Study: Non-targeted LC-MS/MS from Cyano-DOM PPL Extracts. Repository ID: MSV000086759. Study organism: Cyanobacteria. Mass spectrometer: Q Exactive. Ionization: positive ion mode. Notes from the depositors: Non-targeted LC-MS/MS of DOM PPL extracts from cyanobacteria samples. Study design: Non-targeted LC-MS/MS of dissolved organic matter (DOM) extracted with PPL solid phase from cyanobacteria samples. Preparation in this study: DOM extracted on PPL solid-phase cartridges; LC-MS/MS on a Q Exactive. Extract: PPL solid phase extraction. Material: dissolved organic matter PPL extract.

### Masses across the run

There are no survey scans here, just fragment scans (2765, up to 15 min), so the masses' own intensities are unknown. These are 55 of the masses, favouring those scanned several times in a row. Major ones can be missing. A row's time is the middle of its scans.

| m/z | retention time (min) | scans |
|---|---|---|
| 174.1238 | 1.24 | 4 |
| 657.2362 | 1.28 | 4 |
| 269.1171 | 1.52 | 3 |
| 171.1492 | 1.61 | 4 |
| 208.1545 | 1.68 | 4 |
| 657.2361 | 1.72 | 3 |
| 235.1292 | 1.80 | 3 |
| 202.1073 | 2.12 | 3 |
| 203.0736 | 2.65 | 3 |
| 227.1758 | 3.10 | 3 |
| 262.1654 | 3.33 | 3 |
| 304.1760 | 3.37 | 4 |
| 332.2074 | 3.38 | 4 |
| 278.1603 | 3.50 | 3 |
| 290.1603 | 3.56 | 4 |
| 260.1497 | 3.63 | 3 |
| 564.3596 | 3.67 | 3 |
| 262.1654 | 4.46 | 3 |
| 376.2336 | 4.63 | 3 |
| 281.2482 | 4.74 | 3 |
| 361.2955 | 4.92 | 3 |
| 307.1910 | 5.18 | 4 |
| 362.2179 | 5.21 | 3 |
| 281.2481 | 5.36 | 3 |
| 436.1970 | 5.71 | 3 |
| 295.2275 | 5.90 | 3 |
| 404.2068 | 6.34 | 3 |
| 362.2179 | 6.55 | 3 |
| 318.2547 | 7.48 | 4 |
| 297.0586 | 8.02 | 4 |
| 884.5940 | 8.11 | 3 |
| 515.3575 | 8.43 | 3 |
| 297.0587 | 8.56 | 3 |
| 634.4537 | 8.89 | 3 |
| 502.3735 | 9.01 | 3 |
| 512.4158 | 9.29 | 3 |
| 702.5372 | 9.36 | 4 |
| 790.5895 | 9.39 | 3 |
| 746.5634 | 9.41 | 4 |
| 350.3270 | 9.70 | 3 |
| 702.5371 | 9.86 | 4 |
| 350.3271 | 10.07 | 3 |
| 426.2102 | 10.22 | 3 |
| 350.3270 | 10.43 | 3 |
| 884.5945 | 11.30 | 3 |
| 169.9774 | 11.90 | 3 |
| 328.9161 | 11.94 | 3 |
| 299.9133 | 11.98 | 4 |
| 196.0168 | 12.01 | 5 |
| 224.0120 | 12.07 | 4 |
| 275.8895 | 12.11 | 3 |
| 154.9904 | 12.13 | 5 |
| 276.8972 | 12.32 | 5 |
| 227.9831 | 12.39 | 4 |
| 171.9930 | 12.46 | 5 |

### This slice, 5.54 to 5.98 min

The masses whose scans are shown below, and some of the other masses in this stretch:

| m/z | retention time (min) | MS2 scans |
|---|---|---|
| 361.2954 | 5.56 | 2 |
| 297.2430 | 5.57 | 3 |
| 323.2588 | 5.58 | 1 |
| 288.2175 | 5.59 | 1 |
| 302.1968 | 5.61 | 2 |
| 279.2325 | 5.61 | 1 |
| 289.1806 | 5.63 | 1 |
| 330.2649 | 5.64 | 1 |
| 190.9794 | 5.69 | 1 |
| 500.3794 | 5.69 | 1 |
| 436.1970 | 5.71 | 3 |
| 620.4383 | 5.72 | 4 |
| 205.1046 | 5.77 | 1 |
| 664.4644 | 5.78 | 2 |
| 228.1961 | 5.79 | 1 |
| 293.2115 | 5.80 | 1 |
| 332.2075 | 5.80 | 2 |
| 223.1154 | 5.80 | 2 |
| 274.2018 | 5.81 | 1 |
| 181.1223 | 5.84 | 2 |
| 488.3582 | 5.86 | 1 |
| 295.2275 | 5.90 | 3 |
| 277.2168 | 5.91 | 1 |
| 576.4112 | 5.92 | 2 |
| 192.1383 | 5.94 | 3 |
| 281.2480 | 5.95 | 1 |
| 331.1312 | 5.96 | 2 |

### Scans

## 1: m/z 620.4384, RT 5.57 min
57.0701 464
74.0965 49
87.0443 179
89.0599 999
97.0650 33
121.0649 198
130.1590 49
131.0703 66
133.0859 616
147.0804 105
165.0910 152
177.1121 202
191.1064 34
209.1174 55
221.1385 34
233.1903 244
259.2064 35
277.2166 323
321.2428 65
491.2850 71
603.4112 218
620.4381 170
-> Level 3: related to the [M+NH4]+ ion of Nonoxynol-9, CCCCCCCCCc1ccc(OCCOCCOCCOCCOCCOCCOCCOCCOCCO)cc1, with -CH2 (-14.0157 Da). That gives C32H58O10 ([M+NH4]+). Probably one CH2 fewer (demethylated form or lower homolog); the site is not known. The formula is firmer than the structure.
Annotated peaks:
  620.4381: C32H62NO10+ precursor
  603.4112: C32H59O10+ (NH3 lost)
  491.2850: C24H43O10+
  321.2428: C20H33O3+
  277.2166: C18H29O2+
  259.2064: C18H27O+
  233.1903: C16H25O+
  221.1385: C10H21O5+
  209.1174: C12H17O3+
  191.1064: C12H15O2+
  177.1121: C8H17O4+
  165.0910: C10H13O2+
  147.0804: C10H11O+
  133.0859: C6H13O3+
  131.0703: C6H11O3+
  121.0649: C8H9O+
  89.0599: C4H9O2+
  87.0443: C4H7O2+
  57.0701: C4H9+

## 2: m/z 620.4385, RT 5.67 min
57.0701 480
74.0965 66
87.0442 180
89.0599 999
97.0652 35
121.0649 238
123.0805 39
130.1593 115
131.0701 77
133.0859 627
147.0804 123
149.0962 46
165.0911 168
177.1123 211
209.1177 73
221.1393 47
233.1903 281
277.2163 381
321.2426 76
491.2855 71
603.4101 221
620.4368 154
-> Composition C32H62NO10+; not identified further. Confidence 1.00.
Annotated peaks:
  620.4368: C32H62NO10+ precursor
  603.4101: C32H59O10+ (NH3 lost)
  491.2855: C24H43O10+
  321.2426: C20H33O3+
  277.2163: C18H29O2+
  233.1903: C16H25O+
  221.1393: C10H21O5+
  209.1177: C12H17O3+
  177.1123: C8H17O4+
  165.0911: C10H13O2+
  149.0962: C10H13O+
  147.0804: C10H11O+
  133.0859: C6H13O3+
  131.0701: C6H11O3+
  121.0649: C8H9O+
  89.0599: C4H9O2+
  87.0442: C4H7O2+
  57.0701: C4H9+

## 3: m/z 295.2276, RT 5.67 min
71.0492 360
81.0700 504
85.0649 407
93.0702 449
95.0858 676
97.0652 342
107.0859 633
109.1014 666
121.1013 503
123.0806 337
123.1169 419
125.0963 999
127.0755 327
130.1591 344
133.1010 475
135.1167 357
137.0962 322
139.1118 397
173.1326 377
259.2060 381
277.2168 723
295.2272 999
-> Composition C18H31O3+; not identified further. Confidence 1.00.
Annotated peaks:
  295.2272: C18H31O3+ precursor
  277.2168: C18H29O2+ (H2O lost)
  259.2060: C18H27O+ (2 H2O lost)
  139.1118: C9H15O+
  137.0962: C9H13O+
  135.1167: C10H15+
  133.1010: C10H13+
  127.0755: C7H11O2+
  125.0963: C8H13O+
  123.1169: C9H15+
  123.0806: C8H11O+
  121.1013: C9H13+
  109.1014: C8H13+
  107.0859: C8H11+
  97.0652: C6H9O+
  95.0858: C7H11+
  93.0702: C7H9+
  85.0649: C5H9O+
  81.0700: C6H9+
  71.0492: C4H7O+

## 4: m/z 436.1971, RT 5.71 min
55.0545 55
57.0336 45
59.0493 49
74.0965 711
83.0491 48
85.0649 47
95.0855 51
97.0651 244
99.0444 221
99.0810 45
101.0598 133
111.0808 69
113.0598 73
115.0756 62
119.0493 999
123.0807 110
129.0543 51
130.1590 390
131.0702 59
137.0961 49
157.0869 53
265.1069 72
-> Composition C22H30NO8+; not identified further. Confidence 0.99. Likely class: Benzene and substituted derivatives.
Annotated peaks:
  265.1069: C14H17O5+
  157.0869: C8H13O3+
  137.0961: C9H13O+
  131.0702: C6H11O3+
  129.0543: C6H9O3+
  123.0807: C8H11O+
  119.0493: C8H7O+
  115.0756: C6H11O2+
  113.0598: C6H9O2+
  111.0808: C7H11O+
  101.0598: C5H9O2+
  99.0810: C6H11O+
  99.0444: C5H7O2+
  97.0651: C6H9O+
  95.0855: C7H11+
  85.0649: C5H9O+
  83.0491: C5H7O+
  59.0493: C3H7O+
  57.0336: C3H5O+
  55.0545: C4H7+

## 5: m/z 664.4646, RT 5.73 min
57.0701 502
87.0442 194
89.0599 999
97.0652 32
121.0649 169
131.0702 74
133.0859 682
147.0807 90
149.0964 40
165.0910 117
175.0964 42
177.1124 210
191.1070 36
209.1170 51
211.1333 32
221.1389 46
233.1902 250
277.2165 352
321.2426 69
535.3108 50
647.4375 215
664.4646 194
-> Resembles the [M+NH4]+ spectrum of Nonoxynol-9 (CCCCCCCCCc1ccc(OCCOCCOCCOCCOCCOCCOCCOCCOCCO)cc1, m/z 634.4525); the precursor differs by +CH2O. Ion C34H66NO11+, neutral C34H62O11. The formula is firmer than the structure.
Annotated peaks:
  664.4646: C34H66NO11+ precursor
  647.4375: C34H63O11+ (NH3 lost)
  321.2426: C20H33O3+
  277.2165: C18H29O2+
  221.1389: C10H21O5+
  211.1333: C12H19O3+
  209.1170: C12H17O3+
  191.1070: C12H15O2+
  177.1124: C8H17O4+
  175.0964: C8H15O4+
  165.0910: C10H13O2+
  149.0964: C10H13O+
  147.0807: C10H11O+
  133.0859: C6H13O3+
  131.0702: C6H11O3+
  121.0649: C8H9O+
  89.0599: C4H9O2+
  87.0442: C4H7O2+
  57.0701: C4H9+

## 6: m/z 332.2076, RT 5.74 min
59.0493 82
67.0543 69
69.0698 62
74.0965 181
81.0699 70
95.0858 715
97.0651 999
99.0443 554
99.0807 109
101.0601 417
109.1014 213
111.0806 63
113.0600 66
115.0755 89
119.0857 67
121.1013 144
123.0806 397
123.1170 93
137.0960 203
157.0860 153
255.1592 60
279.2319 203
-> Likely formula C16H26O6 ([M+NH4]+, ion C16H30NO6+). Confidence 0.94.
Annotated peaks:
  255.1592: C14H23O4+ (C2H7NO2 lost)
  157.0860: C8H13O3+
  137.0960: C9H13O+
  123.1170: C9H15+
  123.0806: C8H11O+
  121.1013: C9H13+
  119.0857: C9H11+
  115.0755: C6H11O2+
  113.0600: C6H9O2+
  111.0806: C7H11O+
  109.1014: C8H13+
  101.0601: C5H9O2+
  99.0807: C6H11O+
  99.0443: C5H7O2+
  97.0651: C6H9O+
  95.0858: C7H11+
  81.0699: C6H9+
  69.0698: C5H9+
  67.0543: C5H7+
  59.0493: C3H7O+

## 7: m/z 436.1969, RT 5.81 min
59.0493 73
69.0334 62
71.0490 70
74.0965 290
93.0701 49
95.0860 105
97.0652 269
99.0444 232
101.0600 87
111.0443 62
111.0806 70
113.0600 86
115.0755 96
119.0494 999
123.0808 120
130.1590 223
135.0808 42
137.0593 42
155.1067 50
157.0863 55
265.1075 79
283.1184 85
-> Composition C22H30NO8+; not identified further. Confidence 0.93.
Annotated peaks:
  283.1184: C14H19O6+
  265.1075: C14H17O5+
  157.0863: C8H13O3+
  155.1067: C9H15O2+
  137.0593: C8H9O2+
  135.0808: C9H11O+
  123.0808: C8H11O+
  119.0494: C8H7O+
  115.0755: C6H11O2+
  113.0600: C6H9O2+
  111.0806: C7H11O+
  111.0443: C6H7O2+
  101.0600: C5H9O2+
  99.0444: C5H7O2+
  97.0652: C6H9O+
  95.0860: C7H11+
  93.0701: C7H9+
  71.0490: C4H7O+
  69.0334: C4H5O+
  59.0493: C3H7O+

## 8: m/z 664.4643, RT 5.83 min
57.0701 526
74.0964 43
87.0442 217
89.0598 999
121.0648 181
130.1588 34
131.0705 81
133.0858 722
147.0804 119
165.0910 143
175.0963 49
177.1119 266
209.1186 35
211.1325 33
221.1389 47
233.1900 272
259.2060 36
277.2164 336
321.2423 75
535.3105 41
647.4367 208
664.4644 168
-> Level 3: related to the [M+NH4]+ ion of Nonoxynol-9, CCCCCCCCCc1ccc(OCCOCCOCCOCCOCCOCCOCCOCCOCCO)cc1, with +CH2O (+30.0106 Da). Ion C34H66NO11+, neutral C34H62O11. Treat the relationship as a lead only.
Annotated peaks:
  664.4644: C34H66NO11+ precursor
  647.4367: C34H63O11+ (NH3 lost)
  321.2423: C20H33O3+
  277.2164: C18H29O2+
  221.1389: C10H21O5+
  211.1325: C12H19O3+
  209.1186: C12H17O3+
  177.1119: C8H17O4+
  175.0963: C8H15O4+
  165.0910: C10H13O2+
  147.0804: C10H11O+
  133.0858: C6H13O3+
  131.0705: C6H11O3+
  121.0648: C8H9O+
  89.0598: C4H9O2+
  87.0442: C4H7O2+
  57.0701: C4H9+

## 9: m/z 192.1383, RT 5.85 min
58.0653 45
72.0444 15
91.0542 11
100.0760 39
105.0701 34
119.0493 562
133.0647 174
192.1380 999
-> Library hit: DEET; C12H17NO; [M+H]+; CCN(CC)C(=O)c1cccc(C)c1. (Benzenoids / Benzene and substituted derivatives).
Annotated peaks:
  192.1380: C12H18NO+ precursor
  133.0647: C9H9O+ (C3H9N lost)
  119.0493: C8H7O+ (piece *C(=O)c1cccc(C)c1)
  105.0701: C8H9+ (C4H9NO lost)
  100.0760: C5H10NO+ (piece *C(=O)N(CC)CC)
  91.0542: C7H7+ (piece *c1cccc(C)c1)
  72.0444: C3H6NO+

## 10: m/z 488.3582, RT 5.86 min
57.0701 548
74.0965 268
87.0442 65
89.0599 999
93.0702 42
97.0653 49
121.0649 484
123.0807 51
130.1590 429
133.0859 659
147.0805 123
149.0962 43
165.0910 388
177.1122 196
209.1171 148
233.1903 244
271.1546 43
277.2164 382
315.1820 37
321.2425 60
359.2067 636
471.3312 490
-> Composition C26H50NO7+; not identified further. Confidence 1.00. Likely class: Benzene and substituted derivatives.
Annotated peaks:
  471.3312: C26H47O7+ (NH3 lost)
  359.2067: C18H31O7+
  271.1546: C14H23O5+
  233.1903: C16H25O+
  209.1171: C12H17O3+
  165.0910: C10H13O2+
  149.0962: C10H13O+
  147.0805: C10H11O+
  123.0807: C8H11O+
  121.0649: C8H9O+
  97.0653: C6H9O+
  93.0702: C7H9+
  87.0442: C4H7O2+
  57.0701: C4H9+

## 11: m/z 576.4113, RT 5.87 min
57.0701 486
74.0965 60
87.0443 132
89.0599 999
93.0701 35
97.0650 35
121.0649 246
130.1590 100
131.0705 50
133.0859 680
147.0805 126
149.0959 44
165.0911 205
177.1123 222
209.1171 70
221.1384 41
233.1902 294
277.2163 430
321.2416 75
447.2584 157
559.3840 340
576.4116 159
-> Composition C30H58NO9+; not identified further. Confidence 1.00.
Annotated peaks:
  576.4116: C30H58NO9+ precursor
  559.3840: C30H55O9+ (NH3 lost)
  447.2584: C22H39O9+
  277.2163: C18H29O2+
  233.1902: C16H25O+
  221.1384: C10H21O5+
  209.1171: C12H17O3+
  177.1123: C8H17O4+
  165.0911: C10H13O2+
  149.0959: C10H13O+
  147.0805: C10H11O+
  133.0859: C6H13O3+
  131.0705: C6H11O3+
  121.0649: C8H9O+
  89.0599: C4H9O2+
  87.0443: C4H7O2+
  57.0701: C4H9+

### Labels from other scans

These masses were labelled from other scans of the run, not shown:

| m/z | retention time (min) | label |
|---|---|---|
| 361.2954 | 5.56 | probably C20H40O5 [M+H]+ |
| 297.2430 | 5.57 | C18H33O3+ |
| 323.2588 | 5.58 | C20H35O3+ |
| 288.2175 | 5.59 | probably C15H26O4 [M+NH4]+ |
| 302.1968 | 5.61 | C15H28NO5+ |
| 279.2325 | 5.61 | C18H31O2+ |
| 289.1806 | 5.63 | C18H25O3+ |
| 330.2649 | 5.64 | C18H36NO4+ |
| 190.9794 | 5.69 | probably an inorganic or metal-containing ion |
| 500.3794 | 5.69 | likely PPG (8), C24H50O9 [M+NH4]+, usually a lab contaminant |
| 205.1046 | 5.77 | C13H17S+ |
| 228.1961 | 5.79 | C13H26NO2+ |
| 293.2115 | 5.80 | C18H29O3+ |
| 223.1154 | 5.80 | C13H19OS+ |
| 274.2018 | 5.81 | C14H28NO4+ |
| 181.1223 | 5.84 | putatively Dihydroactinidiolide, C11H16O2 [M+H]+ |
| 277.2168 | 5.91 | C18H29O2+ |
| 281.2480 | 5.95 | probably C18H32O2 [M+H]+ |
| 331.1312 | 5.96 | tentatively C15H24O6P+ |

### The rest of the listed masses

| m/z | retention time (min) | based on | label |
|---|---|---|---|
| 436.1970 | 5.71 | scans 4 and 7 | C22H30NO8+ |
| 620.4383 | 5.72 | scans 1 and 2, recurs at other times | probably C32H58O10 [M+NH4]+ (perhaps background, or a peak's tail) |
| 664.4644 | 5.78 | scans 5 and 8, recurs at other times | probably C34H62O11 [M+NH4]+ (perhaps background, or a peak's tail) |
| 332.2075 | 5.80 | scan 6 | probably C16H26O6 [M+NH4]+ |
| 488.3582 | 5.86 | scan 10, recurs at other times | C26H50NO7+ (perhaps background, or a peak's tail) |
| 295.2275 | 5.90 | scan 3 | C18H31O3+ |
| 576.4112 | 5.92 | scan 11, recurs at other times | C30H58NO9+ (perhaps background, or a peak's tail) |
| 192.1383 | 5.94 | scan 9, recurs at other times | putatively DEET, C12H17NO [M+H]+ (perhaps background, or a peak's tail) |